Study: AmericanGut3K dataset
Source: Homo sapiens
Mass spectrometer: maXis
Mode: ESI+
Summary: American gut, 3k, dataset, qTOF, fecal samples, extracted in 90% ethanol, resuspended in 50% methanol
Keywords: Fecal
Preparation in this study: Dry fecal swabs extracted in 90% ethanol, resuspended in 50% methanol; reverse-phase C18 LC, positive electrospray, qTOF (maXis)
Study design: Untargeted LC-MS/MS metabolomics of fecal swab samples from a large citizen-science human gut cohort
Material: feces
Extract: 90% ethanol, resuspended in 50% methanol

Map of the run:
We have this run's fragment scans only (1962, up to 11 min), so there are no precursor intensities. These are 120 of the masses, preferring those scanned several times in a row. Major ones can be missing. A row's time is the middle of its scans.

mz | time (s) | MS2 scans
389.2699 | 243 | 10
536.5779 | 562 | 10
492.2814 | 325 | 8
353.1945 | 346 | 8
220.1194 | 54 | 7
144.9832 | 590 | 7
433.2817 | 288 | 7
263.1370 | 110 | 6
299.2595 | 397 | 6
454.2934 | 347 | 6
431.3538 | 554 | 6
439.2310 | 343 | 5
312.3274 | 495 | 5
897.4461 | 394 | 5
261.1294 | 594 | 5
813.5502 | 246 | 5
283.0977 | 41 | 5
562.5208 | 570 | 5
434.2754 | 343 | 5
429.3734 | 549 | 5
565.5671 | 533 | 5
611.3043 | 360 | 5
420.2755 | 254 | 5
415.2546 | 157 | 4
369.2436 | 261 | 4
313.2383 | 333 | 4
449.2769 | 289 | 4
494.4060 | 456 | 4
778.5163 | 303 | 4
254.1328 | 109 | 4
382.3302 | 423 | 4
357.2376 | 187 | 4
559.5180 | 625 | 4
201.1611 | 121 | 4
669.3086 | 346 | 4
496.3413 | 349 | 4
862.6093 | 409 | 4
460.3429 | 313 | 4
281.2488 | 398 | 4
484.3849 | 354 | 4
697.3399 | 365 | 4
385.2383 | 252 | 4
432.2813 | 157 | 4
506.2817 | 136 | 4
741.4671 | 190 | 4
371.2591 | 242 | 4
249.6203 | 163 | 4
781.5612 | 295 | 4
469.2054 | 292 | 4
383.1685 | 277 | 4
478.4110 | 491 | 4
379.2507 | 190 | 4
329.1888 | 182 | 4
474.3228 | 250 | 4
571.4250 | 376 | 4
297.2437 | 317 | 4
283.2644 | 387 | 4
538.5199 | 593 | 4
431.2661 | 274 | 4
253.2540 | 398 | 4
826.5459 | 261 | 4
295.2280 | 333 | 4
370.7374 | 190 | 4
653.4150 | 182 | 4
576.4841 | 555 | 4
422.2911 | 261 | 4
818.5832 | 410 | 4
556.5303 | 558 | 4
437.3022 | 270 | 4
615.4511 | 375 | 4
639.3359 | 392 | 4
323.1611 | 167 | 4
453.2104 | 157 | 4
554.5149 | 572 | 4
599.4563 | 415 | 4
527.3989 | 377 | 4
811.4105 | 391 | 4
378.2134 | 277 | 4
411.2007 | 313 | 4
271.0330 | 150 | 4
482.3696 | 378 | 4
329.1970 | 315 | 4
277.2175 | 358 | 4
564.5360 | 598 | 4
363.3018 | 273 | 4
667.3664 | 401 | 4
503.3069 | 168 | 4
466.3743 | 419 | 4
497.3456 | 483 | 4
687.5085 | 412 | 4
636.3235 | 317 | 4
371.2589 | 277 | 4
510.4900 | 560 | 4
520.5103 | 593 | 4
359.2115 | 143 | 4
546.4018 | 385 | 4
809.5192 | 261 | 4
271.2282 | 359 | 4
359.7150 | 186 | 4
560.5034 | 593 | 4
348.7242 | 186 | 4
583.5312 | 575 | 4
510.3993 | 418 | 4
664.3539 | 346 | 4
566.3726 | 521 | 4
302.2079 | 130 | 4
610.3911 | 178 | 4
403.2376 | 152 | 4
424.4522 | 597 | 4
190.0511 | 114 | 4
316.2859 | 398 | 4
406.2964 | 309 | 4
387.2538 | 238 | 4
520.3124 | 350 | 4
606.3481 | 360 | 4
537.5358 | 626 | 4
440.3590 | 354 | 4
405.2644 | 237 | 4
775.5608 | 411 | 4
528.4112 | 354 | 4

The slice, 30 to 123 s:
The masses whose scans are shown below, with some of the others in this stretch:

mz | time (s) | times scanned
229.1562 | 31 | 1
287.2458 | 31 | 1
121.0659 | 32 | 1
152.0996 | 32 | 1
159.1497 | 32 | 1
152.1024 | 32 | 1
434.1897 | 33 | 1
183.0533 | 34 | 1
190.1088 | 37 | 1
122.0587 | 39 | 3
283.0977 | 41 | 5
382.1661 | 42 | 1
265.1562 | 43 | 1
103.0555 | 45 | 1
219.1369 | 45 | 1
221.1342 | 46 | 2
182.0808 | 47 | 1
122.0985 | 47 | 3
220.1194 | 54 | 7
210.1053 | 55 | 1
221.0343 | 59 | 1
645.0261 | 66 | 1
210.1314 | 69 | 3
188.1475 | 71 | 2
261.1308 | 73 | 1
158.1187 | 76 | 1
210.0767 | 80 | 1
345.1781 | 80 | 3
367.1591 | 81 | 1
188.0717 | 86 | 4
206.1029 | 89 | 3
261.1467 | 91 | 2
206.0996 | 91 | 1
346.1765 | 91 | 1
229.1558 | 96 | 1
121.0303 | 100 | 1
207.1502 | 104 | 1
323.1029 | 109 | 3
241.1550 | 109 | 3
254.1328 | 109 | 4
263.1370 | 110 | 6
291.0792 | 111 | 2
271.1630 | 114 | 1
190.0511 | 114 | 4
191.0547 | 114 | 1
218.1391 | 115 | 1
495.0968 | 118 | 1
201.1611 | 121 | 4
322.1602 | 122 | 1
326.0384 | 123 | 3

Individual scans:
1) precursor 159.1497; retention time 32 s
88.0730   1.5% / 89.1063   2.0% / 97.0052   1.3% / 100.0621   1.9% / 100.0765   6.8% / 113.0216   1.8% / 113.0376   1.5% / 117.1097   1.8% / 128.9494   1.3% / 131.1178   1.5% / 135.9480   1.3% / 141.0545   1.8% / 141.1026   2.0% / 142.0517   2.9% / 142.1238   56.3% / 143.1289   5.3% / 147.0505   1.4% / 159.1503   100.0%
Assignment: C8H19N2O+; most likely C8H18N2O as [M+H]+. No structure assigned.
Annotated peaks: m/z 159.1503 C8H19N2O+ precursor | m/z 142.1238 C8H16NO+ (loss of NH3) | m/z 100.0765 C5H10NO+ (loss of C3H9N)
Possible structures for C8H18N2O [M+H]+ (probability): putrescine-C4:0, CCCC(=O)NCCCCN (0.20) | 4-amino-N-butylbutanamide, CCCCNC(=O)CCCN (0.07) | N-isobutyrylputrescine, CC(C)C(=O)NCCCCN (0.03) | none of these (0.70)

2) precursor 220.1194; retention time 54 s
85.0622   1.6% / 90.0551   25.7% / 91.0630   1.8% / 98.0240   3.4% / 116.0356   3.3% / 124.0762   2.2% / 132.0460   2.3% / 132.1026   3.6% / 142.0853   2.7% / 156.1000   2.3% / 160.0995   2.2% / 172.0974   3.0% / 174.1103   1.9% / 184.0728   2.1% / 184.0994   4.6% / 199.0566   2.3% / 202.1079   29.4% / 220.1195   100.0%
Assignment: Level 3: C9H17NO5 | [M+H]+ | pantothenic acid or isomer | CC(C)(CO)C(O)C(=O)NCCC(=O)O.
Annotated peaks: m/z 220.1195 C9H18NO5+ precursor | m/z 202.1079 C9H16NO4+ (loss of H2O) | m/z 184.0994 C9H14NO3+ (loss of 2 H2O) | m/z 124.0762 C7H10NO+ | m/z 116.0356 C4H6NO3+ (loss of C5H12O2) | m/z 98.0240 C4H4NO2+ | m/z 90.0551 C3H8NO2+ (loss of C6H10O3)

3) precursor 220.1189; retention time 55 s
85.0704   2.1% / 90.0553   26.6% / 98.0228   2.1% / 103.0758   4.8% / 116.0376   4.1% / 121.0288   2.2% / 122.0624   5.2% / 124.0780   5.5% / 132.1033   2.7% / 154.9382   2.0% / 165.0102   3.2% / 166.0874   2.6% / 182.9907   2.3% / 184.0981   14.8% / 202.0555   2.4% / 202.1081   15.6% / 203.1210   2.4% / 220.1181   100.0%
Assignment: [M+H]+ of C9H17NO5. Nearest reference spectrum pantothenic acid, CC(C)(CO)C(O)C(=O)NCCC(=O)O; the fit is partial, so an isomer is as likely.
Annotated peaks: m/z 220.1181 C9H18NO5+ precursor | m/z 202.1081 C9H16NO4+ (loss of H2O) | m/z 184.0981 C9H14NO3+ (loss of 2 H2O) | m/z 166.0874 C9H12NO2+ (loss of 3 H2O) | m/z 124.0780 C7H10NO+ | m/z 103.0758 C5H11O2+ (loss of C4H7NO3) | m/z 98.0228 C4H4NO2+ | m/z 90.0553 C3H8NO2+ (loss of C6H10O3)

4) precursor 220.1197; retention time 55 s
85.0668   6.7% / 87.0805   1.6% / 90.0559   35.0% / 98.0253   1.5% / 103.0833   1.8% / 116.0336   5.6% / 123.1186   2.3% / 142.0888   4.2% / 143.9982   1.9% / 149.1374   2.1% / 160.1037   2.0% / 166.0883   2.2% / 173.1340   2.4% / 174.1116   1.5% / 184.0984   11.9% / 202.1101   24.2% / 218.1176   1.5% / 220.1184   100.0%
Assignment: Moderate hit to pantothenic acid, CC(C)(CO)C(O)C(=O)NCCC(=O)O; C9H17NO5 as [M+H]+. The formula is firmer than the structure.
Annotated peaks: m/z 220.1184 C9H18NO5+ precursor | m/z 202.1101 C9H16NO4+ (loss of H2O) | m/z 184.0984 C9H14NO3+ (loss of 2 H2O) | m/z 166.0883 C9H12NO2+ (loss of 3 H2O) | m/z 142.0888 C7H12NO2+ (loss of C2H6O3) | m/z 116.0336 C4H6NO3+ (loss of C5H12O2) | m/z 98.0253 C4H4NO2+ | m/z 90.0559 C3H8NO2+ (loss of C6H10O3) | m/z 87.0805 C5H11O+ (loss of C4H7NO4) | m/z 85.0668 C5H9O+ (loss of C4H9NO4)

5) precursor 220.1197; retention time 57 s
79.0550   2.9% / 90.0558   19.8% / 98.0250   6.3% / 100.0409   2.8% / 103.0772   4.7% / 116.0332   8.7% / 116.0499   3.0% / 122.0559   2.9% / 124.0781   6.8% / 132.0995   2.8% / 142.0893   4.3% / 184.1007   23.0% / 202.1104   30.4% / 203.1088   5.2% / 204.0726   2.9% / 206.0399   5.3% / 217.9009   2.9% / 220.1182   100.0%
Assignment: [M+H]+ of C9H17NO5, probably pantothenic acid, CC(C)(CO)C(O)C(=O)NCCC(=O)O. Likely class: Organooxygen compounds. A better scan would help confirm this.
Annotated peaks: m/z 220.1182 C9H18NO5+ precursor | m/z 202.1104 C9H16NO4+ (loss of H2O) | m/z 124.0781 C7H10NO+ | m/z 116.0499 C8H6N+ | m/z 103.0772 C5H11O2+ from *C(O)C(C)(C)CO | m/z 100.0409 C4H6NO2+ (loss of C5H12O3) | m/z 98.0250 C4H4NO2+ | m/z 90.0558 C3H8NO2+ (loss of C6H10O3) | m/z 79.0550 C6H7+
Possible structures for C9H17NO5 [M+H]+ (probability): pantothenic acid, CC(C)(CO)C(O)C(=O)NCCC(=O)O (0.86) | none of these (0.14)

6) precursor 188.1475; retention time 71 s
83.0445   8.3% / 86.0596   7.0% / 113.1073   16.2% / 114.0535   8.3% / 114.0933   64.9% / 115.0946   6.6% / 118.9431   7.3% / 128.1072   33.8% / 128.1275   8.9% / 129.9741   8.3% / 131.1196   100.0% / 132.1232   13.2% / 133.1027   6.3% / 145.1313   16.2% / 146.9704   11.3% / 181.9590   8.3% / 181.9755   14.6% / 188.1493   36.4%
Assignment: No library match. No formula scored well.

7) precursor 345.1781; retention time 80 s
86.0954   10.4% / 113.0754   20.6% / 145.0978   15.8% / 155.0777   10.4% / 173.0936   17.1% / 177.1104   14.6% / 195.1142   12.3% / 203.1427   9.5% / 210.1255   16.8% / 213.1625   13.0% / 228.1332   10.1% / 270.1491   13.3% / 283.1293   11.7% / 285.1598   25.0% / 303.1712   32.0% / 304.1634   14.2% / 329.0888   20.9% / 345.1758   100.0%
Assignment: Ion formula probably C14H25N4O6+.
Annotated peaks: m/z 345.1758 C14H25N4O6+ precursor | m/z 303.1712 C12H23N4O5+ (loss of C2H2O) | m/z 285.1598 C12H21N4O4+ (loss of C2H4O2) | m/z 283.1293 C13H19N2O5+ (loss of CH6N2O) | m/z 213.1625 C11H21N2O2+ (loss of C3H4N2O4) | m/z 210.1255 C10H16N3O2+ (loss of C4H9NO4) | m/z 195.1142 C10H15N2O2+ (loss of C4H10N2O4) | m/z 173.0936 C7H13N2O3+ (loss of C7H12N2O3) | m/z 145.0978 C6H13N2O2+

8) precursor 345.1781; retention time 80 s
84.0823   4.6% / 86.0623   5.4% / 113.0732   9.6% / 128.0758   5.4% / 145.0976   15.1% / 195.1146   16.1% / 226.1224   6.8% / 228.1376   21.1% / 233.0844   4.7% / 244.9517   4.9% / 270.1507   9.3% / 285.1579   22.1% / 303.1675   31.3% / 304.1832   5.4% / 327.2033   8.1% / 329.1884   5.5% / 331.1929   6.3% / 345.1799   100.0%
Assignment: Rhodotorulic acid, CC(=O)N(O)CCCC1N=C(O)C(CCCN(O)C(C)=O)N=C1O; C14H24N4O6, [M+H]+. No standard was run.
Annotated peaks: m/z 345.1799 C14H25N4O6+ precursor | m/z 303.1675 C12H23N4O5+ (loss of C2H2O) | m/z 285.1579 C12H21N4O4+ (loss of C2H4O2) | m/z 195.1146 C10H15N2O2+ (loss of C4H10N2O4) | m/z 145.0976 C6H13N2O2+ | m/z 113.0732 C5H9N2O+ | m/z 84.0823 C5H10N+
Possible structures for C14H24N4O6 [M+H]+ (probability): Rhodotorulic acid, CC(=O)N(O)CCCC1N=C(O)C(CCCN(O)C(C)=O)N=C1O (1.00) | none of these (0.00)

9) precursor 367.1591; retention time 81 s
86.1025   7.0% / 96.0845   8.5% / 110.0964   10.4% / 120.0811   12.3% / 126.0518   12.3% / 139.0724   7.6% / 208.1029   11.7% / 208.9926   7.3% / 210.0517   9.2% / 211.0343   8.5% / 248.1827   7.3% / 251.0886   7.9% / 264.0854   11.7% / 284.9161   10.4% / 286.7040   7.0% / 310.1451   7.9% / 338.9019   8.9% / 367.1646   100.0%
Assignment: Comes out with scan 8, and together they fit one molecule, C14H24N4O6, as [M+H]+ there and [M+Na]+ here. Rhodotorulic acid, CC(=O)N(O)CCCC1N=C(O)C(CCCN(O)C(C)=O)N=C1O; C14H24N4O6, [M+Na]+. No standard was run. This ion alone may not settle the call.
Annotated peaks: m/z 367.1646 C14H24N4NaO6+ precursor | m/z 264.0854 C11H15NNaO5+ (loss of C3H9N3O) | m/z 211.0343 C6H8N2NaO5+ (loss of C8H16N2O) | m/z 208.9926 C4H2N4NaO5+ (loss of C10H22O) | m/z 120.0811 C8H10N+ | m/z 110.0964 C7H12N+

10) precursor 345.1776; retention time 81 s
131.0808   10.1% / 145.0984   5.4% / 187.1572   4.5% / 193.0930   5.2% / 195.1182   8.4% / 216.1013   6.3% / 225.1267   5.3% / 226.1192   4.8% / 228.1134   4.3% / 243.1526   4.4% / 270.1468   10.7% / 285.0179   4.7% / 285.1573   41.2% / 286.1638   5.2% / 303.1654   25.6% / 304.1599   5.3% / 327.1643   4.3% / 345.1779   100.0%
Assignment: Tentatively Rhodotorulic acid, CC(=O)N(O)CCCC1N=C(O)C(CCCN(O)C(C)=O)N=C1O (C14H24N4O6, [M+H]+).
Annotated peaks: m/z 345.1779 C14H25N4O6+ precursor | m/z 303.1654 C12H23N4O5+ (loss of C2H2O) | m/z 285.1573 C12H21N4O4+ (loss of C2H4O2) | m/z 270.1468 C12H20N3O4+ (loss of C2H5NO2) | m/z 228.1134 C13H14N3O+ | m/z 226.1192 C10H16N3O3+ (loss of C4H9NO3) | m/z 225.1267 C11H17N2O3+ (loss of C3H8N2O3) | m/z 193.0930 C5H13N4O4+ (loss of C9H12O2) | m/z 187.1572 C8H19N4O+ (loss of C6H6O5) | m/z 145.0984 C6H13N2O2+
Possible structures for C14H24N4O6 [M+H]+ (probability): Rhodotorulic acid, CC(=O)N(O)CCCC1N=C(O)C(CCCN(O)C(C)=O)N=C1O (0.58) | none of these (0.42)

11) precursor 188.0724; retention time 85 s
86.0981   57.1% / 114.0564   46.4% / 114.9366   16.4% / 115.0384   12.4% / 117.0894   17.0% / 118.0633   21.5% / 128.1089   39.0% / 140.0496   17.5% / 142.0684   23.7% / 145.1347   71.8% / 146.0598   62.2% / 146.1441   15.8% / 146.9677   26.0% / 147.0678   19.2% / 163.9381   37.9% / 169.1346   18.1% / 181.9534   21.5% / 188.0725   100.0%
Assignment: Composition C11H10NO2+; not identified further. A better scan would help confirm this.

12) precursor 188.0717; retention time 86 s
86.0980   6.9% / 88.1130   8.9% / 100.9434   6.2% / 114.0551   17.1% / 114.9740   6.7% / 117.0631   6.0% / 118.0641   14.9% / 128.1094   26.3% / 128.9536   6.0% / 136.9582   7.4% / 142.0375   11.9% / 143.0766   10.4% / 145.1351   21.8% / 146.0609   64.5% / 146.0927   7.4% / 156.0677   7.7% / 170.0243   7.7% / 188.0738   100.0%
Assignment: Ion formula probably C11H10NO2+.

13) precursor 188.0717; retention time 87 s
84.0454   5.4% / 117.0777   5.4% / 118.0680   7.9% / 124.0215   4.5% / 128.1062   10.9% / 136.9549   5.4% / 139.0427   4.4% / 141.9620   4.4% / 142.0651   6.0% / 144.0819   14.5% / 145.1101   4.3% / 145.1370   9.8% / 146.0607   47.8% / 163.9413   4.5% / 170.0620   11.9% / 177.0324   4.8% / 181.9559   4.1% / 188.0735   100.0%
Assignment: Composition C11H10NO2+; not identified further.
Annotated peaks: m/z 188.0735 C11H10NO2+ precursor | m/z 170.0620 C11H8NO+ (loss of H2O) | m/z 146.0607 C9H8NO+ (loss of C2H2O) | m/z 144.0819 C10H10N+ (loss of CO2) | m/z 142.0651 C10H8N+ (loss of CH2O2) | m/z 84.0454 C4H6NO+ (loss of C7H4O)

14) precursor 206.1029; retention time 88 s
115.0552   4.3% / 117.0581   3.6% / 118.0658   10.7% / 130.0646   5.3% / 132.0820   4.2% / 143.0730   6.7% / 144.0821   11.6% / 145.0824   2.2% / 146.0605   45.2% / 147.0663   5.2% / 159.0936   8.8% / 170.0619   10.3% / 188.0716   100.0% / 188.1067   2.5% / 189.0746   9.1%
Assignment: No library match. No formula scored well. By mass alone: 144.0821 C10H10N+.

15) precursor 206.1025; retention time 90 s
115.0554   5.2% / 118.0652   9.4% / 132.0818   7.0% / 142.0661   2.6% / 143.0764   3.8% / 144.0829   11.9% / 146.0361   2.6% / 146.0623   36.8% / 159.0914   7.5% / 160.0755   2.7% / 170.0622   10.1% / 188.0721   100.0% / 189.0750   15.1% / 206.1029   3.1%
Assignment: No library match. No formula scored well. By mass alone: 132.0818 C9H10N+, 115.0554 C9H7+.

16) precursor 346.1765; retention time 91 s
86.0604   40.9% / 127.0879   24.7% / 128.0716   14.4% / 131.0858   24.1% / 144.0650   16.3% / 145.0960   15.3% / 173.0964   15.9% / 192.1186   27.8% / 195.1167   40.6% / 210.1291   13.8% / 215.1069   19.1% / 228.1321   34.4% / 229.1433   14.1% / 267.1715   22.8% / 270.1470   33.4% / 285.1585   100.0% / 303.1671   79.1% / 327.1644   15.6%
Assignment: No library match. No formula scored well. By mass alone: 86.0604 C4H8NO+.

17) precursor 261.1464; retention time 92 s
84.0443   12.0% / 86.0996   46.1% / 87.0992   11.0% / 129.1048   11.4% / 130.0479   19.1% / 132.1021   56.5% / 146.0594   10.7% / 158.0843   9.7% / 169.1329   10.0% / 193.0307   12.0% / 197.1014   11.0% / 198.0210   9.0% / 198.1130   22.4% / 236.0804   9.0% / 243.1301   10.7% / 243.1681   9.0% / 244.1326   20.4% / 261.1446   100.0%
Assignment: [M+H]+ of C11H20N2O5; a weak lead is gamma-Glutamylleucine, CC(C)CC(NC(=O)CCC(N)C(=O)O)C(=O)O or something close to it.

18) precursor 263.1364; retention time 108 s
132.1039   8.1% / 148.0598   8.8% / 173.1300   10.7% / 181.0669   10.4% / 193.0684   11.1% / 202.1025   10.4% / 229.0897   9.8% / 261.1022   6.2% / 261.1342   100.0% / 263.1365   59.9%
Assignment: Ion formula probably C12H20N2NaO3+. This ion alone may not settle the call.

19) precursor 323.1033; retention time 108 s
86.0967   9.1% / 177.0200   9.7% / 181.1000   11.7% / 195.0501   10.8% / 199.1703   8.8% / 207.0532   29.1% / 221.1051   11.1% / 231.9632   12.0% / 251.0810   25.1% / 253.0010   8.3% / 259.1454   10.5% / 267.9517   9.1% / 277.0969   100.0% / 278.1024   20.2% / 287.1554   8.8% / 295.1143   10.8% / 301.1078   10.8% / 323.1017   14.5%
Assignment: Ion formula probably C18H15N2O4+.
Annotated peaks: m/z 323.1017 C18H15N2O4+ precursor | m/z 277.0969 C17H13N2O2+ (loss of CH2O2) | m/z 251.0810 C15H11N2O2+ (loss of C3H4O2) | m/z 177.0200 C9H5O4+ (loss of C9H10N2)

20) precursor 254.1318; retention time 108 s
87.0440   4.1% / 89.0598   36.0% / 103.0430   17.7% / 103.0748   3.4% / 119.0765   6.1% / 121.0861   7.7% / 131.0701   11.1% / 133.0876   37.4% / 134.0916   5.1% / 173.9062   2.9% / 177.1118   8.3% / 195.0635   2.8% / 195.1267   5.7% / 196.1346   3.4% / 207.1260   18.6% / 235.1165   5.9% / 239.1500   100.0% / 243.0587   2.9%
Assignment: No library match. No formula scored well.

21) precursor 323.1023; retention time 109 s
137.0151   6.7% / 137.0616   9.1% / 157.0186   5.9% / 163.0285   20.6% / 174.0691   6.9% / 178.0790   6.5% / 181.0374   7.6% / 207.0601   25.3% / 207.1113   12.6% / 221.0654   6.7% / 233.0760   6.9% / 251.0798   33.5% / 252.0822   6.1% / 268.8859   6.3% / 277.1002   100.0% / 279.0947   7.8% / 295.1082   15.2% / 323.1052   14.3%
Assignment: C18H15N2O4+; most likely C18H14N2O4 as [M+H]+. No structure assigned. A better scan would help confirm this.
Annotated peaks: m/z 323.1052 C18H15N2O4+ precursor | m/z 295.1082 C17H15N2O3+ (loss of CO) | m/z 277.1002 C17H13N2O2+ (loss of CH2O2) | m/z 137.0616 C8H9O2+ (loss of C10H6N2O2)

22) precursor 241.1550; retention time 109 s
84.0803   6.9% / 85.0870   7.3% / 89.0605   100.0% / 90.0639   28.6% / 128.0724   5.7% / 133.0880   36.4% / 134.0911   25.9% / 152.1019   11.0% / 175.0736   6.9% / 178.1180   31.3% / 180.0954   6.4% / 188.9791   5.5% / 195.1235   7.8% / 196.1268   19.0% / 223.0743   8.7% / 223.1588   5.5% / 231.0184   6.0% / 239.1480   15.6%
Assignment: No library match. No formula scored well. By mass alone: 89.0605 C4H9O2+, 84.0803 C5H10N+.

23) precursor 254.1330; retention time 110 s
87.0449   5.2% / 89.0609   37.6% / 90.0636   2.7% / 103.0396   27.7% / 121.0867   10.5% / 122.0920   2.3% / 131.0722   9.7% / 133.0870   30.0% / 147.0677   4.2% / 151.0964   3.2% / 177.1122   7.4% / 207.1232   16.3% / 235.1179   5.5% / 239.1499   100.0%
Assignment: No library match. No formula scored well. By mass alone: 121.0867 C5H13O3+, 103.0396 C4H7O3+.

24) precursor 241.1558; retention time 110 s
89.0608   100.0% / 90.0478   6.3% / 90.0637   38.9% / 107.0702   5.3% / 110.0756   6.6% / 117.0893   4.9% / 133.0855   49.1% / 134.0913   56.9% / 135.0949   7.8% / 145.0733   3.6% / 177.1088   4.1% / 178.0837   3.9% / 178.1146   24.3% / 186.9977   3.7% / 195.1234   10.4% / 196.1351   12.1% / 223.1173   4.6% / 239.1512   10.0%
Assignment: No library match. No formula scored well. Losses from the precursor: CH3NO to 196.1351. By mass alone: 107.0702 C4H11O3+, 89.0608 C4H9O2+.

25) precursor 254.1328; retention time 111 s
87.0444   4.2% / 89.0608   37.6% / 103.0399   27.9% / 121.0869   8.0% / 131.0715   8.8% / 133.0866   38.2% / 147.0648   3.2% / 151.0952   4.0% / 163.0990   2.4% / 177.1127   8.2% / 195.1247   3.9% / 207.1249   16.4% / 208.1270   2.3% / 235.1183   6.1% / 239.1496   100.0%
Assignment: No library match. No formula scored well.

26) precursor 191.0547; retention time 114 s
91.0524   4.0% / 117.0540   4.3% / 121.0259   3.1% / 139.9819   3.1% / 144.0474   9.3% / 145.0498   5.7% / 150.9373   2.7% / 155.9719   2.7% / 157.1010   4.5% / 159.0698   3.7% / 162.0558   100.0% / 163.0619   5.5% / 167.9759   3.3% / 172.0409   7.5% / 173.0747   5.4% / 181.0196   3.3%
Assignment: Tentatively Kynurenic acid, O=C(O)c1cc(=O)c2ccccc2[nH]1 (C10H7NO3, [M+H]+). The selected precursor is its M+1 isotope peak.

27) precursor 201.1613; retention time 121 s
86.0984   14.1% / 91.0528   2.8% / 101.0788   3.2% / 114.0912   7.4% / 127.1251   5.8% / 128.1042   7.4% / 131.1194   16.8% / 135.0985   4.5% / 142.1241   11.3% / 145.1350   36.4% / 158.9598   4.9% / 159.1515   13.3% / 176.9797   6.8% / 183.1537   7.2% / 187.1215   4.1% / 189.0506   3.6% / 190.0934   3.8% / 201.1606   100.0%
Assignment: C10H21N2O2+; most likely C10H20N2O2 as [M+H]+. No structure assigned.
Annotated peaks: m/z 201.1606 C10H21N2O2+ precursor | m/z 159.1515 C8H19N2O+ (loss of C2H2O) | m/z 145.1350 C7H17N2O+ (loss of C3H4O) | m/z 142.1241 C8H16NO+ (loss of C2H5NO) | m/z 131.1194 C6H15N2O+ (loss of C4H6O) | m/z 127.1251 C7H15N2+ (loss of C3H6O2) | m/z 114.0912 C6H12NO+ (loss of C4H9NO) | m/z 86.0984 C5H12N+ (loss of C5H9NO2)
Possible structures for C10H20N2O2 [M+H]+ (probability): CCC(=O)NCCCCCNC(C)=O (in silico) (0.12) | none of these (0.88)

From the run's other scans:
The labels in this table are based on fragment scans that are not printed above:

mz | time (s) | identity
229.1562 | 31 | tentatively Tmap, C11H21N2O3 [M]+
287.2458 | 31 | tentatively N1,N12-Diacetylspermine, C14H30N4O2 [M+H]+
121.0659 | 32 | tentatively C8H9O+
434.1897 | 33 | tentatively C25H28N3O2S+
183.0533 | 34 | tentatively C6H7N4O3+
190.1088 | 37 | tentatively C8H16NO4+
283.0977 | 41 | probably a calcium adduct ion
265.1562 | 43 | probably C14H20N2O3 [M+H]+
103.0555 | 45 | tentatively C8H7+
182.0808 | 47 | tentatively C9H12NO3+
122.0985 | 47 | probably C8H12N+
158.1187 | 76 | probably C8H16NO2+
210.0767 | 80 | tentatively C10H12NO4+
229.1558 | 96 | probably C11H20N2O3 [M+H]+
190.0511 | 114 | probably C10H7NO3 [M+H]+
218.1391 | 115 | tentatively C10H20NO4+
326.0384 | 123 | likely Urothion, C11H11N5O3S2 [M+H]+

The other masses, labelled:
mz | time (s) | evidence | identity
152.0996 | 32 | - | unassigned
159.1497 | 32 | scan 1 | probably C8H18N2O [M+H]+
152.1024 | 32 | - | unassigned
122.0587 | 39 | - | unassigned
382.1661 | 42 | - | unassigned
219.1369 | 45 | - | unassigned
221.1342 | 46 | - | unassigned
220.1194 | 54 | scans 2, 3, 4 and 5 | likely pantothenic acid, C9H17NO5 [M+H]+
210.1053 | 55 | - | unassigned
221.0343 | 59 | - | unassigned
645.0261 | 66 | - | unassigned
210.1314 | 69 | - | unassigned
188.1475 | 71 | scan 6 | unassigned
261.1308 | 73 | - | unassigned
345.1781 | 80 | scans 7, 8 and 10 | Rhodotorulic acid, C14H24N4O6 [M+H]+
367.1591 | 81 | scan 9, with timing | probably [M+Na]+ of the molecule that gives 345.1781 (Rhodotorulic acid)
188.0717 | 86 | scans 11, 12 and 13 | probably C11H10NO2+
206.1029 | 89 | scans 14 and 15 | unassigned
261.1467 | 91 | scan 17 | tentatively gamma-Glutamylleucine or an isomer, C11H20N2O5 [M+H]+
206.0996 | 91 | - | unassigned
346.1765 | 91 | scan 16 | unassigned
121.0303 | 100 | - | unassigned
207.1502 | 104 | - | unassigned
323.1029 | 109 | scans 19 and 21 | probably C18H14N2O4 [M+H]+
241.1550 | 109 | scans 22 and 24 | unassigned
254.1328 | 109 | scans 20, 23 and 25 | unassigned
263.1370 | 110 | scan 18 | tentatively C12H20N2NaO3+
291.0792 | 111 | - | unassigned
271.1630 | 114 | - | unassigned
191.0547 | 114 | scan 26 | perhaps an isotope peak of C10H8NO3+
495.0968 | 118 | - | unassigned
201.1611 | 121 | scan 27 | probably C10H20N2O2 [M+H]+
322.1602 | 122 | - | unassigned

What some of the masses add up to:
- At 80 s, 2 masses probably come from one molecule, Rhodotorulic acid (C14H24N4O6): 345.1781 [M+H]+ and 367.1591 [M+Na]+.